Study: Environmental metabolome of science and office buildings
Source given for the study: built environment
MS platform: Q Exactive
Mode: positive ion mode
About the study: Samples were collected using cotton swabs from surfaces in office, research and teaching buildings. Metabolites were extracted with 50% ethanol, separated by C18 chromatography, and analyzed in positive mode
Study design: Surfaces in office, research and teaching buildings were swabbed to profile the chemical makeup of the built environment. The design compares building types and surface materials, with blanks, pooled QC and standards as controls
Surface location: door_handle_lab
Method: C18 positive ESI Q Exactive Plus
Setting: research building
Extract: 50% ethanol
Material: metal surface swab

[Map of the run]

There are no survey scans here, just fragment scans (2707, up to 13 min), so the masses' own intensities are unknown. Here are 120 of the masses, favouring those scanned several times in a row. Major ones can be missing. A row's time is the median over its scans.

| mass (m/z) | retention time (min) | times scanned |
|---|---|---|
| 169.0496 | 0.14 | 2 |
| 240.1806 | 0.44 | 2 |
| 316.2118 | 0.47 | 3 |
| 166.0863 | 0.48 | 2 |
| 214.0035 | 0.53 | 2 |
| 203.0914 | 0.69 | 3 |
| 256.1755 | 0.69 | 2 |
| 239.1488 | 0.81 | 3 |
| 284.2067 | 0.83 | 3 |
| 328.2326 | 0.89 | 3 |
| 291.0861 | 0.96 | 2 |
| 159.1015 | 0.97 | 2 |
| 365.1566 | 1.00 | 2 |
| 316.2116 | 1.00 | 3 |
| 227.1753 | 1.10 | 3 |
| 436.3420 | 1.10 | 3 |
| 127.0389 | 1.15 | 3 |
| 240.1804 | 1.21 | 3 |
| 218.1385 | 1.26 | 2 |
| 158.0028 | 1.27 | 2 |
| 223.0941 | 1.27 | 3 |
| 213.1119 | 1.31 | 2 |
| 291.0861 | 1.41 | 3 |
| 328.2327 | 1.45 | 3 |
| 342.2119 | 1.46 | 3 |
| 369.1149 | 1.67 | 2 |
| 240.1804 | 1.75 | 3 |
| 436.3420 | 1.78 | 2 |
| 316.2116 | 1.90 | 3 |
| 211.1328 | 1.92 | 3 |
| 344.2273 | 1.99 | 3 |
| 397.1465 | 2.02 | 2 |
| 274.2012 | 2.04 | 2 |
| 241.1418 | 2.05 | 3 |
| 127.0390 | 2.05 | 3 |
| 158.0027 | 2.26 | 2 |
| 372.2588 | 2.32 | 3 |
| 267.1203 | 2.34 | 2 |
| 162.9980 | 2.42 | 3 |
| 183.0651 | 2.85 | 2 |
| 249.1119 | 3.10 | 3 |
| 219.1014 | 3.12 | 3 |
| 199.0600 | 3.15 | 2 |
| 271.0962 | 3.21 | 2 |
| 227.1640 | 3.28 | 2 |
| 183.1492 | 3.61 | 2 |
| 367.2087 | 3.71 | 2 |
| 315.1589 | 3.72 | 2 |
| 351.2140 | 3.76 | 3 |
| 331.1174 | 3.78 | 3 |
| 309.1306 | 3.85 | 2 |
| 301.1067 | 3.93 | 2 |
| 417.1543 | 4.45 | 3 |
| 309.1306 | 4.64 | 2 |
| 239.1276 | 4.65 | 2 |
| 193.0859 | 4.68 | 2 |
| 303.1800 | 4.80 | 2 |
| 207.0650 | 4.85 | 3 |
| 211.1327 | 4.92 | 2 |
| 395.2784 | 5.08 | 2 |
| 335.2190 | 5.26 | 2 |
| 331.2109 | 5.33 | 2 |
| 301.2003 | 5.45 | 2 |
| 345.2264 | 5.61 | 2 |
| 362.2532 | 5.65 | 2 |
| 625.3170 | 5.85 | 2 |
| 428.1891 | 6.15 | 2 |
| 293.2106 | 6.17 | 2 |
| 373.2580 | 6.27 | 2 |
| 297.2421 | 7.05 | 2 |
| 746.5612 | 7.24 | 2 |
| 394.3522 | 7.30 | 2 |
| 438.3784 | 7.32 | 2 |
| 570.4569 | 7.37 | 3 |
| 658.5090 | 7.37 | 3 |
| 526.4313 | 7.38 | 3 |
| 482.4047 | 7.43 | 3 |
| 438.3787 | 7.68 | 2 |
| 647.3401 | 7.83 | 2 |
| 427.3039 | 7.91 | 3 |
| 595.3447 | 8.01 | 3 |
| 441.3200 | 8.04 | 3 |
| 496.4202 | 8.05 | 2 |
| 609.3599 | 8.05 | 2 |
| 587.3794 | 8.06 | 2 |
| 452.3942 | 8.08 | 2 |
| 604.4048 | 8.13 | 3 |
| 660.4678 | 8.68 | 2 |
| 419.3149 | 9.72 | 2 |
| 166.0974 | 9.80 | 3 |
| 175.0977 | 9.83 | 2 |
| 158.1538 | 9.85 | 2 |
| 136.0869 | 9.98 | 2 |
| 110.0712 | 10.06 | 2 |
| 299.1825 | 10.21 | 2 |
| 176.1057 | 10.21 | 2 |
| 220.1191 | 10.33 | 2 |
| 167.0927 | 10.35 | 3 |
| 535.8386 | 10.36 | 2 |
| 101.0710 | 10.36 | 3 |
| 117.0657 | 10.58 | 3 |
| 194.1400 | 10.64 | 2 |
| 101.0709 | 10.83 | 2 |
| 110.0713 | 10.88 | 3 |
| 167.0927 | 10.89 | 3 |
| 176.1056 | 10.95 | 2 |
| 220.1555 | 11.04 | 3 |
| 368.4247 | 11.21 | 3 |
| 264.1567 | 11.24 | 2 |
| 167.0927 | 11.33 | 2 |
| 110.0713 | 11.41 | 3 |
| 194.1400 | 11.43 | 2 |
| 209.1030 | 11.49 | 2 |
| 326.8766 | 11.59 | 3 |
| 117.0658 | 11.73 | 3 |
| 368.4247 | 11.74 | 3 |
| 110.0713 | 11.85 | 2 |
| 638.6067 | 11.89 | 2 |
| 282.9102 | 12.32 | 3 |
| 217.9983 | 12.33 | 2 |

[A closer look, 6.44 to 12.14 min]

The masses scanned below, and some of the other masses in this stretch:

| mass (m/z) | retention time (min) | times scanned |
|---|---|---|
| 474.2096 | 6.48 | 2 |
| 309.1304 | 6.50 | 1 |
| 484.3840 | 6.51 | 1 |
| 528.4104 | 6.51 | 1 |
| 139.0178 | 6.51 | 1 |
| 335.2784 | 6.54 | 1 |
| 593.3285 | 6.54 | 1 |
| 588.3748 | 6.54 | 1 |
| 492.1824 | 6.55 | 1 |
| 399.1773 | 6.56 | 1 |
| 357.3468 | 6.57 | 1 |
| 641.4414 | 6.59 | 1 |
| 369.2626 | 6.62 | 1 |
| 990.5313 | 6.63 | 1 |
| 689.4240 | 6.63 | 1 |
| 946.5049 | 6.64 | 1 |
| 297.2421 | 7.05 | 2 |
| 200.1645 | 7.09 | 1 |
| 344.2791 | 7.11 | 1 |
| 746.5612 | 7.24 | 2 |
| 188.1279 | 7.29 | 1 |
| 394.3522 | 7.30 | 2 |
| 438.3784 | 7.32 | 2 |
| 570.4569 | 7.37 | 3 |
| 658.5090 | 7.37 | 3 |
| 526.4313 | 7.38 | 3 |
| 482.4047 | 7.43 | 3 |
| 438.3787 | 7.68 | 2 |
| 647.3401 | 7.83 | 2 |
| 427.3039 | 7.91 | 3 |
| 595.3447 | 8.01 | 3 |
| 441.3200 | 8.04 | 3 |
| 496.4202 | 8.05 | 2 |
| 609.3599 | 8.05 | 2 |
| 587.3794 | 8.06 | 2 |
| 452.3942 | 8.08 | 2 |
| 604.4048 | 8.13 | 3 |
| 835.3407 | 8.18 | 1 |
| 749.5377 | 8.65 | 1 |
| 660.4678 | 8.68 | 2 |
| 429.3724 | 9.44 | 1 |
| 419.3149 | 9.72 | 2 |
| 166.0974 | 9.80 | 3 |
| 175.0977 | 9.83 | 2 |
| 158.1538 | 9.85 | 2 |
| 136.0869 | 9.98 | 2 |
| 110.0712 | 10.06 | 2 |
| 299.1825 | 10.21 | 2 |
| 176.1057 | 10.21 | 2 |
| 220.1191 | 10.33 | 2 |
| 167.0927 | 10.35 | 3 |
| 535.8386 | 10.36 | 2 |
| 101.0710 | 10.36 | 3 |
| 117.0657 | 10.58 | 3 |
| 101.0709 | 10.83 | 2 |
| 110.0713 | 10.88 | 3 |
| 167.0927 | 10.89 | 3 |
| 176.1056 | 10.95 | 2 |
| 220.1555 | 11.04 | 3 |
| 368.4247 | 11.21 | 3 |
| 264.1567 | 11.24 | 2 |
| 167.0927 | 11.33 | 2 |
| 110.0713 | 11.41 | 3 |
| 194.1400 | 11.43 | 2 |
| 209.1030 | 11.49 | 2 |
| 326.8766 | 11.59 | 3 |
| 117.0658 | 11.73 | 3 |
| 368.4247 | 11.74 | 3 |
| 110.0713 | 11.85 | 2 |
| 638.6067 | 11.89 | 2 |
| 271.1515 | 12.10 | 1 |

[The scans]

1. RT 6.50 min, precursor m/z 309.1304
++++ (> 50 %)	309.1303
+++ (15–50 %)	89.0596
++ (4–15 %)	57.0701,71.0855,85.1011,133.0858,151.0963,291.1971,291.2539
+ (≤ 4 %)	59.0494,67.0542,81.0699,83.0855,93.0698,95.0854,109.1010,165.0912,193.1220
Ion C14H22NaO6+, likely [M+Na]+ of C14H22O6; structure open. A better scan would help confirm this.
Peaks: 57.0701 = C4H9+; 59.0494 = C3H7O+; 67.0542 = C5H7+; 71.0855 = C5H11+; 81.0699 = C6H9+; 83.0855 = C6H11+; 85.1011 = C6H13+; 89.0596 = C4H9O2+; 93.0698 = C7H9+; 95.0854 = C7H11+; 109.1010 = C8H13+; 133.0858 = C6H13O3+; 151.0963 = C6H15O4+; 165.0912 = C10H13O2+; 193.1220 = C12H17O2+; 309.1303 = C14H22NaO6+ precursor

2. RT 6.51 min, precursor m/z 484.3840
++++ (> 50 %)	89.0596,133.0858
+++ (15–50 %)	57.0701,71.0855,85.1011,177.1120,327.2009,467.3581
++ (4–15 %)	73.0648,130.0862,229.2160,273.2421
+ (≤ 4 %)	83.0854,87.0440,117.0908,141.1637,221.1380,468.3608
[M+NH4]+ of C24H50O8; a weak lead is CCCCCCCCCCOCCOCCOCCOCCOCCOCCOCCO or something close to it. Likely class: Organooxygen compounds.
Peaks: 57.0701 = C4H9+; 71.0855 = C5H11+; 73.0648 = C4H9O+; 85.1011 = C6H13+; 89.0596 = C4H9O2+; 133.0858 = C6H13O3+; 177.1120 = C8H17O4+; 229.2160 = C14H29O2+; 327.2009 = C14H31O8+; 467.3581 = C24H51O8+ (loss of NH3)

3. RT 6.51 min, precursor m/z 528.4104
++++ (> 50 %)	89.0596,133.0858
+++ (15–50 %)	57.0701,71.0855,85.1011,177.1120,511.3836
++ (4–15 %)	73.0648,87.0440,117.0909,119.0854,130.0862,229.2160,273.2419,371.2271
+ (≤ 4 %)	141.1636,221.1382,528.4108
Likely CCCCCCCCCCOCCOCCOCCOCCOCCOCCOCCOCCO or a close isomer (C26H54O9, [M+NH4]+). Likely class: Organooxygen compounds.
Peaks: 57.0701 = C4H9+; 71.0855 = C5H11+; 73.0648 = C4H9O+; 85.1011 = C6H13+; 87.0440 = C4H7O2+; 89.0596 = C4H9O2+; 117.0909 = C6H13O2+; 119.0854 = C9H11+; 133.0858 = C6H13O3+; 177.1120 = C8H17O4+; 229.2160 = C14H29O2+; 273.2419 = C16H33O3+; 371.2271 = C16H35O9+; 511.3836 = C26H55O9+ (loss of NH3); 528.4108 = C26H58NO9+ precursor

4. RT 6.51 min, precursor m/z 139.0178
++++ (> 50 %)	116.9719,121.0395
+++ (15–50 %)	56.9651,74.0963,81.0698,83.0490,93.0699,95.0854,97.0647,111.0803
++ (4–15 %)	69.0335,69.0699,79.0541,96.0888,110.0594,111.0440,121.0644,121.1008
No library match. No formula scored well.

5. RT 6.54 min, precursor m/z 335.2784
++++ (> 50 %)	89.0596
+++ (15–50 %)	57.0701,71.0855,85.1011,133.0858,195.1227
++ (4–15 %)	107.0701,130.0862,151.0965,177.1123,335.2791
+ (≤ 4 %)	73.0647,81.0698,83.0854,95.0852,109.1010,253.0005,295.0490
[M+H]+ of C18H38O5; a weak lead is 2-[2-[2-(2-decoxyethoxy)ethoxy]ethoxy]ethanol, CCCCCCCCCCOCCOCCOCCOCCO or something close to it. Likely class: Organooxygen compounds.
Peaks: 57.0701 = C4H9+; 71.0855 = C5H11+; 85.1011 = C6H13+; 107.0701 = C4H11O3+; 151.0965 = C6H15O4+; 195.1227 = C8H19O5+; 335.2791 = C18H39O5+ precursor

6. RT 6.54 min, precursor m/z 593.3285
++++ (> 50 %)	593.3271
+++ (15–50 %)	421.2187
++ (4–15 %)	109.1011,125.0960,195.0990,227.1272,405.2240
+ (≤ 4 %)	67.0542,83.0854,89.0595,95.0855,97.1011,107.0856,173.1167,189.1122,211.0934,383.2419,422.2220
Tentative composition C30H50NaO10+.
Peaks: 67.0542 = C5H7+; 83.0854 = C6H11+; 89.0595 = C4H9O2+; 95.0855 = C7H11+; 97.1011 = C7H13+; 107.0856 = C8H11+; 109.1011 = C8H13+; 125.0960 = C8H13O+; 173.1167 = C9H17O3+; 189.1122 = C9H17O4+; 195.0990 = C9H16NaO3+; 211.0934 = C9H16NaO4+; 227.1272 = C12H19O4+; 383.2419 = C21H35O6+; 405.2240 = C21H34NaO6+; 421.2187 = C21H34NaO7+; 593.3271 = C30H50NaO10+ precursor

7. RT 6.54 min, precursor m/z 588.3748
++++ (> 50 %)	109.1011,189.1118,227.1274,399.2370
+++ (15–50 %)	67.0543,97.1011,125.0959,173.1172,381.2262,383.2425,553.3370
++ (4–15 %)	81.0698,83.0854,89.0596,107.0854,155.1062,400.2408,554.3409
Tentative composition C30H54NO10+.
Peaks: 67.0543 = C5H7+; 81.0698 = C6H9+; 83.0854 = C6H11+; 89.0596 = C4H9O2+; 97.1011 = C7H13+; 107.0854 = C8H11+; 109.1011 = C8H13+; 125.0959 = C8H13O+; 155.1062 = C9H15O2+; 173.1172 = C9H17O3+; 189.1118 = C9H17O4+; 227.1274 = C12H19O4+; 381.2262 = C21H33O6+; 383.2425 = C21H35O6+; 399.2370 = C21H35O7+; 553.3370 = C30H49O9+ (loss of H2O + NH3)

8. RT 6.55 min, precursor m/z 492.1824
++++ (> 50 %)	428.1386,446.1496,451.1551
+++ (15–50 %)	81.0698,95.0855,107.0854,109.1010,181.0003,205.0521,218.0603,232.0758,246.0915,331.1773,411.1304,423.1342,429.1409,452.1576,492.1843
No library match. No formula scored well. Low-mass fragments fit 109.1010 C8H13+, 107.0854 C8H11+, 95.0855 C7H11+, 81.0698 C6H9+.

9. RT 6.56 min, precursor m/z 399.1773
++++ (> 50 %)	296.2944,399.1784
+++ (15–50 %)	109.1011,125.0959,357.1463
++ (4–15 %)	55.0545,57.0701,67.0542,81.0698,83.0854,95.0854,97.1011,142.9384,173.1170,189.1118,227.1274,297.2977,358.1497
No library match. No formula scored well. Low-mass fragments fit 173.1170 C9H17O3+, 125.0959 C8H13O+, 109.1011 C8H13+, 97.1011 C7H13+, 95.0854 C7H11+, 83.0854 C6H11+, 81.0698 C6H9+, 67.0542 C5H7+, 57.0701 C4H9+, 55.0545 C4H7+.

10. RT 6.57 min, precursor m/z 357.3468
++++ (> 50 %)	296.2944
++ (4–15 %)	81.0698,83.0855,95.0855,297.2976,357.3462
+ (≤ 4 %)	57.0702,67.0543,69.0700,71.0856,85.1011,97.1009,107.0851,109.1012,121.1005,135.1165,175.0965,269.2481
Ion C21H45N2O2+, likely [M+H]+ of C21H44N2O2; structure open.
Possible structures for C21H44N2O2 [M+H]+ (probability): 3-(hexadecanoylamino)-N,N-dimethylpropan-1-amine oxide, CCCCCCCCCCCCCCCC(=O)NCCC[N+](C)(C)[O-] (0.43); N-[3-(2-hydroxyethylamino)propyl]hexadecanamide, CCCCCCCCCCCCCCCC(=O)NCCCNCCO (0.03); not listed (0.54)
Peaks: 81.0698 = C6H9+; 83.0855 = C6H11+; 95.0855 = C7H11+; 296.2944 = C19H38NO+ (loss of C2H7NO); 357.3462 = C21H45N2O2+ precursor

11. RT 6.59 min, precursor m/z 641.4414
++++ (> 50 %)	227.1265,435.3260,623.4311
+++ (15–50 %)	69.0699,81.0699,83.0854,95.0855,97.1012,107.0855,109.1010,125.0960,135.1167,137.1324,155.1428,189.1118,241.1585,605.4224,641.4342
Tentative composition C39H61O7+. Another ion of the same compound would help confirm this.
Peaks: 69.0699 = C5H9+; 81.0699 = C6H9+; 83.0854 = C6H11+; 95.0855 = C7H11+; 97.1012 = C7H13+; 107.0855 = C8H11+; 109.1010 = C8H13+; 125.0960 = C8H13O+; 135.1167 = C10H15+; 137.1324 = C10H17+; 155.1428 = C10H19O+; 189.1118 = C9H17O4+; 241.1585 = C17H21O+; 435.3260 = C30H43O2+; 623.4311 = C39H59O6+ (loss of H2O); 641.4342 = C39H61O7+ precursor

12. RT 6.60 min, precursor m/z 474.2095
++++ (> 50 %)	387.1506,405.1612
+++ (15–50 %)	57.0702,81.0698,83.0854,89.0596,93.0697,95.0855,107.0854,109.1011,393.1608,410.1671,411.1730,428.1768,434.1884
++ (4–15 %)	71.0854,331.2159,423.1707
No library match. No formula scored well. Low-mass fragments fit 109.1011 C8H13+, 107.0854 C8H11+, 95.0855 C7H11+, 93.0697 C7H9+, 89.0596 C4H9O2+, 83.0854 C6H11+, 81.0698 C6H9+, 71.0854 C5H11+, 57.0702 C4H9+.

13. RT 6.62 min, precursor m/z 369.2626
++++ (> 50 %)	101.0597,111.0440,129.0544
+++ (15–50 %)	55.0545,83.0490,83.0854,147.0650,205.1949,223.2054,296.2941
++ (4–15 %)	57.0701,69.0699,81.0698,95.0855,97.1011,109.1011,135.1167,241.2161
The ion is C21H37O5+.
Peaks: 55.0545 = C4H7+; 57.0701 = C4H9+; 69.0699 = C5H9+; 81.0698 = C6H9+; 83.0490 = C5H7O+; 83.0854 = C6H11+; 95.0855 = C7H11+; 97.1011 = C7H13+; 101.0597 = C5H9O2+; 109.1011 = C8H13+; 111.0440 = C6H7O2+; 129.0544 = C6H9O3+; 135.1167 = C10H15+; 147.0650 = C6H11O4+; 205.1949 = C15H25+; 223.2054 = C15H27O+; 241.2161 = C15H29O2+

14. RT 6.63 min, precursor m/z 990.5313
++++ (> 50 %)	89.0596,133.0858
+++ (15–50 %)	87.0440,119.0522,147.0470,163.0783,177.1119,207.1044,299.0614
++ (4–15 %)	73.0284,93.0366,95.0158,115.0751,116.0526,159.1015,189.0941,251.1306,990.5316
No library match. No formula scored well. Low-mass fragments fit 159.1015 C8H15O3+, 133.0858 C6H13O3+, 115.0751 C6H11O2+, 89.0596 C4H9O2+, 87.0440 C4H7O2+, 73.0284 C3H5O2+.

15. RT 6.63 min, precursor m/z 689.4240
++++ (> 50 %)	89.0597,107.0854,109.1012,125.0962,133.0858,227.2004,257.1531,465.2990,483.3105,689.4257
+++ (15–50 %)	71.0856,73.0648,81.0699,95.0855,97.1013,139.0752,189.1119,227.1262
Tentative composition C39H61O10+.
Peaks: 71.0856 = C5H11+; 73.0648 = C4H9O+; 81.0699 = C6H9+; 95.0855 = C7H11+; 97.1013 = C7H13+; 107.0854 = C8H11+; 109.1012 = C8H13+; 125.0962 = C8H13O+; 139.0752 = C8H11O2+; 189.1119 = C9H17O4+; 227.2004 = C14H27O2+; 257.1531 = C17H21O2+; 465.2990 = C30H41O4+; 483.3105 = C30H43O5+; 689.4257 = C39H61O10+ precursor

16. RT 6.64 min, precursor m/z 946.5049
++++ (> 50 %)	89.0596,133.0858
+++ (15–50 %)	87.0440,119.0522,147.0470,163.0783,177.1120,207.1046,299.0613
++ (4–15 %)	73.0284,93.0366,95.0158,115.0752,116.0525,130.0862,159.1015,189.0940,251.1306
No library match. No formula scored well. Low-mass fragments fit 159.1015 C8H15O3+, 133.0858 C6H13O3+, 130.0862 C6H12NO2+, 115.0752 C6H11O2+, 89.0596 C4H9O2+, 87.0440 C4H7O2+, 73.0284 C3H5O2+.

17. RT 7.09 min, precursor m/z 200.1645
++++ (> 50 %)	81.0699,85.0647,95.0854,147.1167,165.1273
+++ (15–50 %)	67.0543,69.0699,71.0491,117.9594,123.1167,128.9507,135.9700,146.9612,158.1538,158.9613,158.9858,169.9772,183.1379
The ion is C11H22NO2+.
Peaks: 67.0543 = C5H7+; 69.0699 = C5H9+; 71.0491 = C4H7O+; 81.0699 = C6H9+; 85.0647 = C5H9O+; 95.0854 = C7H11+; 123.1167 = C9H15+ (loss of C2H7NO2); 147.1167 = C11H15+ (loss of 2 H2O + NH3); 158.1538 = C9H20NO+ (loss of C2H2O); 165.1273 = C11H17O+ (loss of H2O + NH3); 183.1379 = C11H19O2+ (loss of NH3)

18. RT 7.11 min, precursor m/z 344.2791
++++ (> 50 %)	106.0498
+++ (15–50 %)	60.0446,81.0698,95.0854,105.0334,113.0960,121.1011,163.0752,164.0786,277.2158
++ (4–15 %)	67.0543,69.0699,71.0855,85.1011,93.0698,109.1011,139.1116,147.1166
The ion is C19H38NO4+. Likely class: Carboxylic acids and derivatives.
Peaks: 60.0446 = C2H6NO+; 67.0543 = C5H7+; 69.0699 = C5H9+; 71.0855 = C5H11+; 81.0698 = C6H9+; 85.1011 = C6H13+; 93.0698 = C7H9+; 95.0854 = C7H11+; 105.0334 = C7H5O+; 106.0498 = C3H8NO3+; 109.1011 = C8H13+; 113.0960 = C7H13O+; 121.1011 = C9H13+; 139.1116 = C9H15O+; 147.1166 = C11H15+; 163.0752 = C10H11O2+; 277.2158 = C18H29O2+

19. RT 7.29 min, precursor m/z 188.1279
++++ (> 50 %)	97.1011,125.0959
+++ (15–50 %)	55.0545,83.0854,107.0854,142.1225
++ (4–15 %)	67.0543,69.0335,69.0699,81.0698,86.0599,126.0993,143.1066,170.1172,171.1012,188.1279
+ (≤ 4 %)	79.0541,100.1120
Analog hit: Azelaic acid | O=C(O)CCCCCCCC(=O)O | [M+H]+ | delta -0.9840 | +HN -O. That gives C9H17NO3 ([M+H]+). Probably O replaced by NH (such as acid to amide); the site is not known.
Peaks: 55.0545 = C4H7+; 67.0543 = C5H7+; 69.0335 = C4H5O+; 69.0699 = C5H9+; 79.0541 = C6H7+; 81.0698 = C6H9+; 83.0854 = C6H11+; 86.0599 = C4H8NO+; 97.1011 = C7H13+ (loss of C2H5NO3); 100.1120 = C6H14N+ (loss of C3H4O3); 107.0854 = C8H11+; 125.0959 = C8H13O+ (loss of CH5NO2); 142.1225 = C8H16NO+ (loss of CH2O2); 143.1066 = C8H15O2+ (loss of CH3NO); 170.1172 = C9H16NO2+ (loss of H2O); 171.1012 = C9H15O3+ (loss of NH3); 188.1279 = C9H18NO3+ precursor

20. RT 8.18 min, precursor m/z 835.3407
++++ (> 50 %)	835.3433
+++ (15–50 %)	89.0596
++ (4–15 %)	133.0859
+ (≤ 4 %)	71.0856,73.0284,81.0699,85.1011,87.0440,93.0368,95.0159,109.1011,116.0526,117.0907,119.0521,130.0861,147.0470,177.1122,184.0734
Tentative composition C42H51N4O14+. This spectrum alone may not be enough to confirm it.
Peaks: 71.0856 = C5H11+; 73.0284 = C3H5O2+; 81.0699 = C6H9+; 85.1011 = C6H13+; 87.0440 = C4H7O2+; 89.0596 = C4H9O2+; 109.1011 = C8H13+; 117.0907 = C6H13O2+; 130.0861 = C6H12NO2+; 133.0859 = C6H13O3+; 177.1122 = C8H17O4+; 835.3433 = C42H51N4O14+ precursor

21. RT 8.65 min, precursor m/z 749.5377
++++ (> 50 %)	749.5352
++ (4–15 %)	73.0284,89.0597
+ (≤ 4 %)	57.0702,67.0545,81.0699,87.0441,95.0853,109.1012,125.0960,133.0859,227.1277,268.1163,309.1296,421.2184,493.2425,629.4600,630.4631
Tentative composition C38H78NaO12+. Another ion of the same compound would help confirm this.
Peaks: 57.0702 = C4H9+; 67.0545 = C5H7+; 73.0284 = C3H5O2+; 81.0699 = C6H9+; 87.0441 = C4H7O2+; 89.0597 = C4H9O2+; 95.0853 = C7H11+; 109.1012 = C8H13+; 125.0960 = C8H13O+; 133.0859 = C6H13O3+; 227.1277 = C12H19O4+; 749.5352 = C38H78NaO12+ precursor

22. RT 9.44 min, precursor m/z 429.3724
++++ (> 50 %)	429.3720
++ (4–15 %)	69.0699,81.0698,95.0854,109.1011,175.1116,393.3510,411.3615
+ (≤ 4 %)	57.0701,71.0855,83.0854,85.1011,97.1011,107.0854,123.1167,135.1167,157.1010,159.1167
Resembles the [M+H]+ spectrum of 7-Oxocholesterol (CC(C)CCCC(C)C1CCC2C3C(=O)C=C4CC(O)CCC4(C)C3CCC12C, m/z 401.3414); the precursor differs by +C2H4. Likely C29H48O2, observed as [M+H]+. Treat the relationship as a lead only.
Peaks: 57.0701 = C4H9+; 69.0699 = C5H9+; 81.0698 = C6H9+; 83.0854 = C6H11+; 85.1011 = C6H13+; 95.0854 = C7H11+; 97.1011 = C7H13+; 107.0854 = C8H11+; 109.1011 = C8H13+; 123.1167 = C9H15+; 135.1167 = C10H15+; 157.1010 = C12H13+; 159.1167 = C12H15+; 175.1116 = C12H15O+; 393.3510 = C29H45+ (loss of 2 H2O); 411.3615 = C29H47O+ (loss of H2O); 429.3720 = C29H49O2+ precursor

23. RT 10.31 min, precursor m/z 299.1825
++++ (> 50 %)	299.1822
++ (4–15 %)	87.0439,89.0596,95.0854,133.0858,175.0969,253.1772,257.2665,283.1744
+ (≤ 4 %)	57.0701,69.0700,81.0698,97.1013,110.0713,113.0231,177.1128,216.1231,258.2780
Ion C14H28NaO5+, likely [M+Na]+ of C14H28O5; structure open. Another ion of the same compound would help confirm this.
Peaks: 57.0701 = C4H9+; 69.0700 = C5H9+; 81.0698 = C6H9+; 87.0439 = C4H7O2+; 89.0596 = C4H9O2+; 95.0854 = C7H11+; 97.1013 = C7H13+; 113.0231 = C5H5O3+; 133.0858 = C6H13O3+; 175.0969 = C8H15O4+; 177.1128 = C8H17O4+; 253.1772 = C13H26NaO3+ (loss of CH2O2); 299.1822 = C14H28NaO5+ precursor

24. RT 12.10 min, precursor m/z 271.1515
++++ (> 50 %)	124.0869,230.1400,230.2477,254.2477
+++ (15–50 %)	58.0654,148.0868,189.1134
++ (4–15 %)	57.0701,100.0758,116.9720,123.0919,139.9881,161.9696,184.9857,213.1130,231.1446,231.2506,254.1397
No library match. No formula scored well. Low-mass fragments fit 148.0868 C8H10N3+, 124.0869 C6H10N3+, 123.0919 C7H11N2+, 100.0758 C5H10NO+, 58.0654 C3H8N+, 57.0701 C4H9+.

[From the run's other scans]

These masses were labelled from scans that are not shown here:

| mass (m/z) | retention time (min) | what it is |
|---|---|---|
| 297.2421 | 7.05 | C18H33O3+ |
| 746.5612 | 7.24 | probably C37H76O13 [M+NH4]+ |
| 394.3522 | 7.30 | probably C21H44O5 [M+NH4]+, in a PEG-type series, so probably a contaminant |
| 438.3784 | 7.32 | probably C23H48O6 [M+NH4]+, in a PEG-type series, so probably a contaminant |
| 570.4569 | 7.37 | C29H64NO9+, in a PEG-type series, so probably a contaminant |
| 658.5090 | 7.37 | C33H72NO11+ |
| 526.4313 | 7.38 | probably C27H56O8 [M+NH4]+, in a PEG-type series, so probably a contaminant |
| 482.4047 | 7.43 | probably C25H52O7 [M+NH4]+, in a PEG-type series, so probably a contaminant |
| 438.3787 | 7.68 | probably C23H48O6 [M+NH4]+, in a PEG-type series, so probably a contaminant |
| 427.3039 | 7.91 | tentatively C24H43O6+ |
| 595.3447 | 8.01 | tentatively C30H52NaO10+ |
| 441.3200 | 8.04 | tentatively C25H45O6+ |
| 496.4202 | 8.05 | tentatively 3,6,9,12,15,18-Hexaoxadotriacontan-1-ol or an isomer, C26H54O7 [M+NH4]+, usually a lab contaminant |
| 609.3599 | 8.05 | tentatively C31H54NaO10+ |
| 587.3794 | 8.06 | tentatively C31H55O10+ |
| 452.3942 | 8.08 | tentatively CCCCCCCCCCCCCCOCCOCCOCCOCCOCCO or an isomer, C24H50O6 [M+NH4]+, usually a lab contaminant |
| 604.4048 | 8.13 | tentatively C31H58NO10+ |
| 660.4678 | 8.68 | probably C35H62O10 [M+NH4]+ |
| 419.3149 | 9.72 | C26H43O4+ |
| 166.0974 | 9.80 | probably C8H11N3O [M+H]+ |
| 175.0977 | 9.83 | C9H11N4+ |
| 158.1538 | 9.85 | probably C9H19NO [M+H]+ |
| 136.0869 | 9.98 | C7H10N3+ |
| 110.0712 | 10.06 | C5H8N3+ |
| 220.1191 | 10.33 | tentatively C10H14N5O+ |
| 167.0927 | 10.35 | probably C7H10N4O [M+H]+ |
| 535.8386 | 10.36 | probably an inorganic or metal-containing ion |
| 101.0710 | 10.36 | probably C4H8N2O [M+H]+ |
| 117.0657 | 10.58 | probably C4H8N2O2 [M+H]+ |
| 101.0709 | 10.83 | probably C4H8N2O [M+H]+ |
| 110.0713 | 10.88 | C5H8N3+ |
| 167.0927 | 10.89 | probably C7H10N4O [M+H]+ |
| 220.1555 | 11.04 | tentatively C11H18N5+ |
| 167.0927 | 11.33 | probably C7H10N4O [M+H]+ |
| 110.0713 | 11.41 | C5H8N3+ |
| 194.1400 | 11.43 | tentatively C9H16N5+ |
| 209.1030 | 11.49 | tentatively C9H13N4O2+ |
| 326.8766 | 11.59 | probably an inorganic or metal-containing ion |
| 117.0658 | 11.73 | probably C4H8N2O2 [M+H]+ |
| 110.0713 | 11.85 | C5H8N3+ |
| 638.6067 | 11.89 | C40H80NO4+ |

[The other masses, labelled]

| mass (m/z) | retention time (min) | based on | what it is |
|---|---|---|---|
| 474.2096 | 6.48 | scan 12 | unknown |
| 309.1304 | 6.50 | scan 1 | probably C14H22O6 [M+Na]+ |
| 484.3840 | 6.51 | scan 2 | tentatively CCCCCCCCCCOCCOCCOCCOCCOCCOCCOCCO or an isomer, C24H50O8 [M+NH4]+, usually a lab contaminant |
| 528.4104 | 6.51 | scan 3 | likely CCCCCCCCCCOCCOCCOCCOCCOCCOCCOCCOCCO or an isomer, C26H54O9 [M+NH4]+, usually a lab contaminant |
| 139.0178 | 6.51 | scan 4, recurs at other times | unknown (perhaps background, or a peak's tail) |
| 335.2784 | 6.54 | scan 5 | tentatively 2-[2-[2-(2-decoxyethoxy)ethoxy]ethoxy]ethanol or an isomer, C18H38O5 [M+H]+, usually a lab contaminant |
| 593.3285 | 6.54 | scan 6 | tentatively C30H50NaO10+ |
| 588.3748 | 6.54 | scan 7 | tentatively C30H54NO10+ |
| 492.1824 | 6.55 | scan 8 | unknown |
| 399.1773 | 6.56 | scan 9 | unknown |
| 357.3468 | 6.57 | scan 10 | probably C21H44N2O2 [M+H]+ |
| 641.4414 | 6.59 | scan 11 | tentatively C39H61O7+ |
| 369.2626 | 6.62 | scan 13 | C21H37O5+ |
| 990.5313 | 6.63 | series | likely an ethoxylated polymer, one of a series 44.026 Da apart in neutral mass |
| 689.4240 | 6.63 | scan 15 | tentatively C39H61O10+ |
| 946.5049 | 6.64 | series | likely an ethoxylated polymer, one of a series 44.026 Da apart in neutral mass |
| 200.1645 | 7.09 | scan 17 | C11H22NO2+ |
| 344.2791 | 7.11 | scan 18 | C19H38NO4+ |
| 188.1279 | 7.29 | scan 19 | probably C9H17NO3 [M+H]+ |
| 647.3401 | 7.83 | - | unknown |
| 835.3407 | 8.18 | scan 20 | tentatively C42H51N4O14+ |
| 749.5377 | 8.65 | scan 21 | tentatively C38H78NaO12+ |
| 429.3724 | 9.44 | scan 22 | probably C29H48O2 [M+H]+ |
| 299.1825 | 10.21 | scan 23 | probably C14H28O5 [M+Na]+ |
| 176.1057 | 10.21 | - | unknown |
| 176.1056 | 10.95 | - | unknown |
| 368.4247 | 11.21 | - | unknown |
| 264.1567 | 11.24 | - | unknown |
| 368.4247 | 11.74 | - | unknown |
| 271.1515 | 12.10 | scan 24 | unknown |